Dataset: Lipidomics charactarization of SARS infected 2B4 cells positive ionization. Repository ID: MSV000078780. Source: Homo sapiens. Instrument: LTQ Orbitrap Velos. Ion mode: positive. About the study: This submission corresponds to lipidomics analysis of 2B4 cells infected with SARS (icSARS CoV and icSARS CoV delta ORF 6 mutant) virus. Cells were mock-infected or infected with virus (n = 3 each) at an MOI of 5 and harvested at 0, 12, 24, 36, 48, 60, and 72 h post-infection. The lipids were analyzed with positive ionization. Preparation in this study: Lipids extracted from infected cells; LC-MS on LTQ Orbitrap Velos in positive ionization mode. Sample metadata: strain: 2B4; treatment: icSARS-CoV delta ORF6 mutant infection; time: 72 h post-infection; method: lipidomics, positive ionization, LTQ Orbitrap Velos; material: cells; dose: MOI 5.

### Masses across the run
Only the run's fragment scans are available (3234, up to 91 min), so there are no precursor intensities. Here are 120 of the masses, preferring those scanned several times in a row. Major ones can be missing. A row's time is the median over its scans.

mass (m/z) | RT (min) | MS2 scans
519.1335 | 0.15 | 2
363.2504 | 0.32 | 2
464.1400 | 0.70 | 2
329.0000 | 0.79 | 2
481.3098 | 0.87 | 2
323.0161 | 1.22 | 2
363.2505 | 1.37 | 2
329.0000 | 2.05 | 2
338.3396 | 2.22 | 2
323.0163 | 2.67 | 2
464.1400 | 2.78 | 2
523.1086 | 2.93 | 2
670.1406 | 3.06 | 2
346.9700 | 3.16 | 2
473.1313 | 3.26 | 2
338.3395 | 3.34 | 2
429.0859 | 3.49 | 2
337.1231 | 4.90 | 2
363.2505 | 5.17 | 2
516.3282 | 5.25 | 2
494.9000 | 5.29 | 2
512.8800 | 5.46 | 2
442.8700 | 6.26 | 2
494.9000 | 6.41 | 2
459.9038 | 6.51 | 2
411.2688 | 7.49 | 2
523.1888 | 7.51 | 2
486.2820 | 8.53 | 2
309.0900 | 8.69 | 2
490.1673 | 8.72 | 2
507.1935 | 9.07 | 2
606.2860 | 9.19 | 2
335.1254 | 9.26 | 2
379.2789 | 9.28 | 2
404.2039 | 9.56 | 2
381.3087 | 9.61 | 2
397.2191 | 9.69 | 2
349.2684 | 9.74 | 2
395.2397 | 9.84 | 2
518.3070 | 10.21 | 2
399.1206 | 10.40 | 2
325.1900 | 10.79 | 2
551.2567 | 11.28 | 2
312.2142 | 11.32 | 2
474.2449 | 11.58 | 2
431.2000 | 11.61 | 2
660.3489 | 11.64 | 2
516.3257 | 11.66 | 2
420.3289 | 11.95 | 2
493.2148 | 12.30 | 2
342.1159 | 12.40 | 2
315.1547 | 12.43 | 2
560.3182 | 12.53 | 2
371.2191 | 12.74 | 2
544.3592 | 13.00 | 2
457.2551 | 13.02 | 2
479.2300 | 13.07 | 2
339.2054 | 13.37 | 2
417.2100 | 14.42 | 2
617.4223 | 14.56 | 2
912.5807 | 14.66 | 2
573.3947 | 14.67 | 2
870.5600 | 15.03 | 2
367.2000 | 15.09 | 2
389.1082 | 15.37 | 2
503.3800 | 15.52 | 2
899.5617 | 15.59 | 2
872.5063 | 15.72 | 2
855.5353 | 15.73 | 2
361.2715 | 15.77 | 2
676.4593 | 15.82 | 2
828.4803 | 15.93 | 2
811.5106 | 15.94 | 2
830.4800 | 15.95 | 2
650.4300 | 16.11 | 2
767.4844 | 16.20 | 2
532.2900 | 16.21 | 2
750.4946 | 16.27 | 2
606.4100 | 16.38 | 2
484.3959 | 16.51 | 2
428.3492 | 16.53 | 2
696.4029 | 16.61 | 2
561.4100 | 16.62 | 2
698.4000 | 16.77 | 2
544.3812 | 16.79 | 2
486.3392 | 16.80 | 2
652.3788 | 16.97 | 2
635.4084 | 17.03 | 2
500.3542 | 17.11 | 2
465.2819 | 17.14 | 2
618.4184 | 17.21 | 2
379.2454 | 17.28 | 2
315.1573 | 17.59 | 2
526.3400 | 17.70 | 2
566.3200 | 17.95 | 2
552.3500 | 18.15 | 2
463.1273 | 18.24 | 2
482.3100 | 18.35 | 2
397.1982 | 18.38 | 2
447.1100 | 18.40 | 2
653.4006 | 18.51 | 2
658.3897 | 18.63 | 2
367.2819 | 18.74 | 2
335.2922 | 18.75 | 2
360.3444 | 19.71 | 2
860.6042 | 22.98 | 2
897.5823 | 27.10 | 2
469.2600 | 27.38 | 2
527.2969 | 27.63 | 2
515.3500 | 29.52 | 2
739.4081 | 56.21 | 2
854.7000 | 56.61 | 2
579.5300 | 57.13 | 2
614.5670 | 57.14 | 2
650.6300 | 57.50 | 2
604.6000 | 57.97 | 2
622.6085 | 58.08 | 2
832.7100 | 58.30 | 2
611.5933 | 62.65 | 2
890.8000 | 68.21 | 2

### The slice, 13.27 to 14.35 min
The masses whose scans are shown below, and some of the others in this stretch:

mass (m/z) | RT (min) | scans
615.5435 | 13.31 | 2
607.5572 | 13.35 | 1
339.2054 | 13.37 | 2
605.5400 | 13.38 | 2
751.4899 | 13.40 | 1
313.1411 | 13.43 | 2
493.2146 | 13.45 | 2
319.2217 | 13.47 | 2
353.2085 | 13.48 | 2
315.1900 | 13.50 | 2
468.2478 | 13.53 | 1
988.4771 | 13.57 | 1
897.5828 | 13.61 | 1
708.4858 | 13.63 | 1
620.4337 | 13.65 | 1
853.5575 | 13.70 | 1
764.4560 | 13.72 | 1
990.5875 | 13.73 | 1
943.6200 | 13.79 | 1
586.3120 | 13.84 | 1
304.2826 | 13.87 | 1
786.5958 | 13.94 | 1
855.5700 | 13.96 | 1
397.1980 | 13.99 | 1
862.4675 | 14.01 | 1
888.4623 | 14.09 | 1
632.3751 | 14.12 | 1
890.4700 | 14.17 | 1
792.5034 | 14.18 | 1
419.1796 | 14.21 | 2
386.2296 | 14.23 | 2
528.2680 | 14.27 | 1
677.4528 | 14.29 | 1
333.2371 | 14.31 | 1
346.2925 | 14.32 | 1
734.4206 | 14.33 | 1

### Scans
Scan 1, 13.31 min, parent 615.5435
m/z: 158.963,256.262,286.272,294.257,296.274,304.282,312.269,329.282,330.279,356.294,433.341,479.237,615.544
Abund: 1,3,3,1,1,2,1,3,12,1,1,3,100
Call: Ranked ion formulas (unconfirmed): C39H71N2O3+ 0.86. If right, neutral C39H70N2O3, [M+H]+. Assuming C39H71N2O3+: fragments: 433.341 C26H45N2O3+, 356.294 C24H38NO+, 330.279 C22H36NO+, 329.282 C23H37O+, 312.269 C22H34N+, 304.282 C17H38NO3+, 286.272 C17H36NO2+, 256.262 C16H34NO+. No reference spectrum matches.

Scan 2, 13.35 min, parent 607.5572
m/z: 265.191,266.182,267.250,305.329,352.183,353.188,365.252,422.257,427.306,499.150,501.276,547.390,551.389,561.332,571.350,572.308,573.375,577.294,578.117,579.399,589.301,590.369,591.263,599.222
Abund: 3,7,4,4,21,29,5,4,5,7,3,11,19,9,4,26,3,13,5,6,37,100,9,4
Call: Tentative composition C39H73O4+. The selected precursor is its M+2 isotope peak.

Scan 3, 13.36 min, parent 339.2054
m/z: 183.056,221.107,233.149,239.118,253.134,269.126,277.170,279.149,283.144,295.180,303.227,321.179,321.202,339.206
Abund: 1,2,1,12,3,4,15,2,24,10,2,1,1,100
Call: Precursor loses C4H8 to 283.144. Ranked ion formulas (unconfirmed): C21H27N2O2+ 0.57. If right, neutral C21H26N2O2, [M+H]+. Assuming C21H27N2O2+: assigned ions: 295.180 C19H23N2O+, 283.144 C17H19N2O2+, 279.149 C18H19N2O+, 277.170 C19H21N2+, 269.126 C16H17N2O2+, 253.134 C16H17N2O+, 239.118 C15H15N2O+, 221.107 C15H13N2+. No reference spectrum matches.

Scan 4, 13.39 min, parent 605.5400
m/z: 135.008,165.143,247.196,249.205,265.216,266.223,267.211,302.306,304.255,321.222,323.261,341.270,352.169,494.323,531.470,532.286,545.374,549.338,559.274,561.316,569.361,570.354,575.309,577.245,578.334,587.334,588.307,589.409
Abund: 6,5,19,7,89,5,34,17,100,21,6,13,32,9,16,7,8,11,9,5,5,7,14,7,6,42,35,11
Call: Composition C39H73O4+; not identified further. A better scan would help confirm this.

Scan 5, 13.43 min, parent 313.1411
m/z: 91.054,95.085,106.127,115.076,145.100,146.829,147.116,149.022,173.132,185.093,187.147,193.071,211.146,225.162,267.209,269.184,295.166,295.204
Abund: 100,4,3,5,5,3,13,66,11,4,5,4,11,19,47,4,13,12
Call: Likely Benzyl butyl phthalate, CCCCOC(=O)c1ccccc1C(=O)OCc1ccccc1 or a close isomer (C19H20O4, [M+H]+).
Fragment ions:
91.054 = C7H7+
115.076 = C6H11O2+
145.100 = C11H13+
147.116 = C11H15+
149.022 = C8H5O3+
173.132 = C13H17+
211.146 = C16H19+
225.162 = C17H21+

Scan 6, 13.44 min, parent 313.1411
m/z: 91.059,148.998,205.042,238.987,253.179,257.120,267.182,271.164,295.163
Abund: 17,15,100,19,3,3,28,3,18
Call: Composition C19H21O4+; not identified further. A better scan would help confirm this. Some main peaks are unassigned, so the spectrum may be mixed.

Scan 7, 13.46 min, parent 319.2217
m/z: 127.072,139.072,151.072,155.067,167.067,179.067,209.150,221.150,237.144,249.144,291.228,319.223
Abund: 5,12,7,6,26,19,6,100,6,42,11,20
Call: Precursor loses CO to 291.228. Ranked ion formulas (unconfirmed): C15H31N2O5+ 0.38. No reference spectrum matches.

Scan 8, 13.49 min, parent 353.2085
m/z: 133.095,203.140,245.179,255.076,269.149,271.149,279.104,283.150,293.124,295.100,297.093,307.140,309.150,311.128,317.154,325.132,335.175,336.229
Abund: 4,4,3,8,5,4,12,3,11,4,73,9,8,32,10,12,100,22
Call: Composition C23H29O3+; not identified further. A better scan would help confirm this. Some main peaks are unassigned, so the spectrum may be mixed.

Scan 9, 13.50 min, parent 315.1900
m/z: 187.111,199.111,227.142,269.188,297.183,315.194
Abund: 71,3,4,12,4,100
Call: [M+H]+ of C20H26O3; a weak lead is CC(C)c1ccc2c(c1)C(=O)CC1C(C)(C(=O)O)CCCC21C or something close to it.
Fragment ions:
187.111 = C13H15O+
199.111 = C14H15O+
227.142 = C16H19O+
269.188 = C19H25O+
297.183 = C20H25O2+
315.194 = C20H27O3+ (precursor)
Candidates for C20H26O3 [M+H]+, with the chance of each:
CC(C)c1ccc2c(c1)C(=O)CC1C(C)(C(=O)O)CCCC21C 31%
something else 69%

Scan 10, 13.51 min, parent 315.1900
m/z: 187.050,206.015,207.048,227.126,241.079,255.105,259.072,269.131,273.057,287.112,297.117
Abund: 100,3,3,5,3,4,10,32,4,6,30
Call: Tentative composition C20H27O3+. A better scan would help confirm this. Some main peaks are unassigned, so the spectrum may be mixed.

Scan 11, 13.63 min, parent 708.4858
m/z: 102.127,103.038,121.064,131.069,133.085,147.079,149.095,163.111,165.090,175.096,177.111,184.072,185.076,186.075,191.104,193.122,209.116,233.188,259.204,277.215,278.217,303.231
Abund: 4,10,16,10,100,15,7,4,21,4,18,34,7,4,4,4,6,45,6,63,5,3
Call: Fragments with one fitting formula: 103.038 C4H7O3+. Ranked ion formulas (unconfirmed): C36H70NO12+ 0.26. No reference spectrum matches.

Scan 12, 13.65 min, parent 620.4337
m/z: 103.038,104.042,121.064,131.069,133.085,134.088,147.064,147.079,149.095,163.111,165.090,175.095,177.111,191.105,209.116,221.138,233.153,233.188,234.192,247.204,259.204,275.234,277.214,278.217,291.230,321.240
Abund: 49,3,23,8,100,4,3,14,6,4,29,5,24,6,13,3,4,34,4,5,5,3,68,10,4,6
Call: Ion C32H62NO10+, likely [M+NH4]+ of C32H58O10; structure open. Likely class: Benzene and substituted derivatives.
Fragment ions:
103.038 = C4H7O3+
121.064 = C8H9O+
131.069 = C6H11O3+
133.085 = C6H13O3+
147.079 = C10H11O+
149.095 = C10H13O+
163.111 = C11H15O+
165.090 = C10H13O2+
175.095 = C8H15O4+
177.111 = C8H17O4+
191.105 = C12H15O2+
209.116 = C12H17O3+
233.188 = C16H25O+
247.204 = C17H27O+
259.204 = C18H27O+
277.214 = C18H29O2+
291.230 = C19H31O2+
321.240 = C20H33O3+
Candidates for C32H58O10 [M+NH4]+, with the chance of each:
Igepal CA, CC(C)(C)CC(C)(C)c1ccc(OCCOCCOCCOCCOCCOCCOCCOCCOCCO)cc1 44%
CCCCCCCCc1ccc(OCCOCCOCCOCCOCCOCCOCCOCCOCCO)cc1 14%
something else 42%

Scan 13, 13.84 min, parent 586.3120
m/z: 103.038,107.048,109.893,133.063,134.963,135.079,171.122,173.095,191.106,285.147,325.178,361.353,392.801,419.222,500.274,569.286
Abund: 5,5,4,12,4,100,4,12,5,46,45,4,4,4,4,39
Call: [M+NH4]+ of C36H40O6; a weak lead is CC(C)(c1ccc(O)cc1)c1ccc(OCC(O)COc2ccc(C(C)(C)c3ccc(OCC4CO4)cc3)cc2)cc1 or something close to it. Likely class: Benzene and substituted derivatives.
Fragment ions:
103.038 = C4H7O3+
107.048 = C7H7O+
133.063 = C9H9O+
135.079 = C9H11O+
173.095 = C12H13O+
191.106 = C12H15O2+
285.147 = C18H21O3+
325.178 = C21H25O3+
419.222 = C27H31O4+
500.274 = C32H38NO4+
569.286 = C36H41O6+
Candidates for C36H40O6 [M+NH4]+, with the chance of each:
CC(C)(c1ccc(O)cc1)c1ccc(OCC(O)COc2ccc(C(C)(C)c3ccc(OCC4CO4)cc3)cc2)cc1 22%
CC1(C)c2ccc(cc2)OCC(O)COc2ccc(cc2)C(C)(C)c2ccc(cc2)OCC(O)COc2ccc1cc2 22%
something else 56%

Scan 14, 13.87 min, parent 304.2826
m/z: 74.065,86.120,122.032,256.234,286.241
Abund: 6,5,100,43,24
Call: Tentative composition C17H38NO3+. A better scan would help confirm this. Some main peaks are unassigned, so the spectrum may be mixed.

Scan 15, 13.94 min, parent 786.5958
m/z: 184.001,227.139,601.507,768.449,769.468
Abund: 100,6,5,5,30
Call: Tentative composition C44H85NO8P+.
Fragment ions:
227.139 = C9H24O4P+

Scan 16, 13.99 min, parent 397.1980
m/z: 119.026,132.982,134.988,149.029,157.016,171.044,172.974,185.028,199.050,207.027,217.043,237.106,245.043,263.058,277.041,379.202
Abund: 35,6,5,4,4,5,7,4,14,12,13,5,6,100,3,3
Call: Tentative composition C24H29O5+. A better scan would help confirm this. Some main peaks are unassigned, so the spectrum may be mixed.

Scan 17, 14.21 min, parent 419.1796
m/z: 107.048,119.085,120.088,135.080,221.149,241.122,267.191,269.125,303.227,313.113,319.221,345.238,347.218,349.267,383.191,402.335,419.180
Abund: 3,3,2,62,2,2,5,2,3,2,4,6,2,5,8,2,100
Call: Tentative composition C24H28NaO5+.
Fragment ions:
107.048 = C7H7O+
119.085 = C9H11+
135.080 = C9H11O+
419.180 = C24H28NaO5+ (precursor)
Candidates for C24H28O5 [M+Na]+, with the chance of each:
C#CCOCC(O)COc1ccc(C(C)(C)c2ccc(OCC3CO3)cc2)cc1 49%
something else 51%

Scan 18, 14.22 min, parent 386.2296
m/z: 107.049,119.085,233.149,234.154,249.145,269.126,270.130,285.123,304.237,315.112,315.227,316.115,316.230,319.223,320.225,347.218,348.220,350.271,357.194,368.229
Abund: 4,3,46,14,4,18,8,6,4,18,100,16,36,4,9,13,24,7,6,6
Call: Tentative composition C23H32NO4+. A better scan would help confirm this.

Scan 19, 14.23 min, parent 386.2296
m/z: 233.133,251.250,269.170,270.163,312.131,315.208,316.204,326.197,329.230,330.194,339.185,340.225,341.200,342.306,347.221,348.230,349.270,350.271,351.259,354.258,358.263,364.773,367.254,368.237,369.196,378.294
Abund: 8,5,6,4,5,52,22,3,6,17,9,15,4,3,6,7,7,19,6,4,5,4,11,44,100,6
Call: Tentative composition C23H32NO4+. A better scan would help confirm this.

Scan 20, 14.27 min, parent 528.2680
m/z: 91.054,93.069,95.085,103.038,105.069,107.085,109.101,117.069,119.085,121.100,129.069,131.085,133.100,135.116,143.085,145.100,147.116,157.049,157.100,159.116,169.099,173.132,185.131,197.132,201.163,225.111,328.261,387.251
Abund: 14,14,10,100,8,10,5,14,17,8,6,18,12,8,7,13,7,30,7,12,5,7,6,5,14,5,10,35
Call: Ion C26H43NO8P+, likely [M+H]+ of C26H42NO8P; structure open.
Fragment ions:
91.054 = C7H7+
93.069 = C7H9+
95.085 = C7H11+
103.038 = C4H7O3+
105.069 = C8H9+
107.085 = C8H11+
109.101 = C8H13+
117.069 = C9H9+
119.085 = C9H11+
121.100 = C9H13+
129.069 = C10H9+
131.085 = C10H11+
133.100 = C10H13+
135.116 = C10H15+
143.085 = C11H11+
145.100 = C11H13+
147.116 = C11H15+
157.049 = C7H9O4+
157.100 = C12H13+
159.116 = C12H15+
173.132 = C13H17+
185.131 = C14H17+
197.132 = C15H17+
201.163 = C15H21+
225.111 = C12H17O4+
328.261 = C22H34NO+
387.251 = C24H35O4+

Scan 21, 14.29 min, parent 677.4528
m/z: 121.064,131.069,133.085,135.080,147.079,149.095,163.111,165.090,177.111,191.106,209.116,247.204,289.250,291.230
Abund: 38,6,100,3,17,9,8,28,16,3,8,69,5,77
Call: Ranked ion formulas (unconfirmed): C46H61O4+ 0.09. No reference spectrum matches.

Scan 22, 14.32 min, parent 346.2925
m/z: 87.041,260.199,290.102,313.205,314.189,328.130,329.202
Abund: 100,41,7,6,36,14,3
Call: Tentative composition C19H40NO4+. A better scan would help confirm this. Some main peaks are unassigned, so the spectrum may be mixed.

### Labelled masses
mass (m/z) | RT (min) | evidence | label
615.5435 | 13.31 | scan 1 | unlabelled
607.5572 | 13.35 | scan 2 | perhaps an isotope peak of C39H73O4+
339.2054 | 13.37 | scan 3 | unlabelled
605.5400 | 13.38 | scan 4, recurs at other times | probably C39H73O4+ (perhaps background, or a peak's tail)
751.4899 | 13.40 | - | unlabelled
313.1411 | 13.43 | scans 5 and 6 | likely Benzyl butyl phthalate or an isomer, C19H20O4 [M+H]+, usually a lab contaminant
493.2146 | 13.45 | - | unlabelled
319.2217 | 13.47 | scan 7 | unlabelled
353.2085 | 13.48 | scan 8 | probably C23H29O3+ (the spectrum may be mixed)
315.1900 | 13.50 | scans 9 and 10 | tentatively CC(C)c1ccc2c(c1)C(=O)CC1C(C)(C(=O)O)CCCC21C or an isomer, C20H26O3 [M+H]+
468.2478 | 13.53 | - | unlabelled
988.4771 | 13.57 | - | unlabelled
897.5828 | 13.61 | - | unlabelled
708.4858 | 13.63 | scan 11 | unlabelled
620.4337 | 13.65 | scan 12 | probably C32H58O10 [M+NH4]+
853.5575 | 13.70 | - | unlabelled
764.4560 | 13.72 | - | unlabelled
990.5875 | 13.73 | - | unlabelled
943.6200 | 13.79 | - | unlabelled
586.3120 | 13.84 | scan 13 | tentatively CC(C)(c1ccc(O)cc1)c1ccc(OCC(O)COc2ccc(C(C)(C)c3ccc(OCC4CO4)cc3)cc2)cc1 or an isomer, C36H40O6 [M+NH4]+, usually a lab contaminant
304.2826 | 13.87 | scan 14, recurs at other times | tentatively C17H38NO3+ (the spectrum may be mixed) (perhaps background, or a peak's tail)
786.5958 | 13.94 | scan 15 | tentatively C44H85NO8P+
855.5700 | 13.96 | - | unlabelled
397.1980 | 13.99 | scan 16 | tentatively C24H29O5+ (the spectrum may be mixed)
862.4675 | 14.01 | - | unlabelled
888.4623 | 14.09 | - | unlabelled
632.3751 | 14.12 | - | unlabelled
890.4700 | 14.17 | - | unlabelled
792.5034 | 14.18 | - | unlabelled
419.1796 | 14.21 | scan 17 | tentatively C24H28NaO5+
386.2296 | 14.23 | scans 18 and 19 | tentatively C23H32NO4+
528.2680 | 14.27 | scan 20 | probably C26H42NO8P [M+H]+
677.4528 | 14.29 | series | probably an ethoxylated polymer, one of a series with steps of C2H4O
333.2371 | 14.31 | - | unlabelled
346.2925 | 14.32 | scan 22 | tentatively C19H40NO4+ (the spectrum may be mixed)
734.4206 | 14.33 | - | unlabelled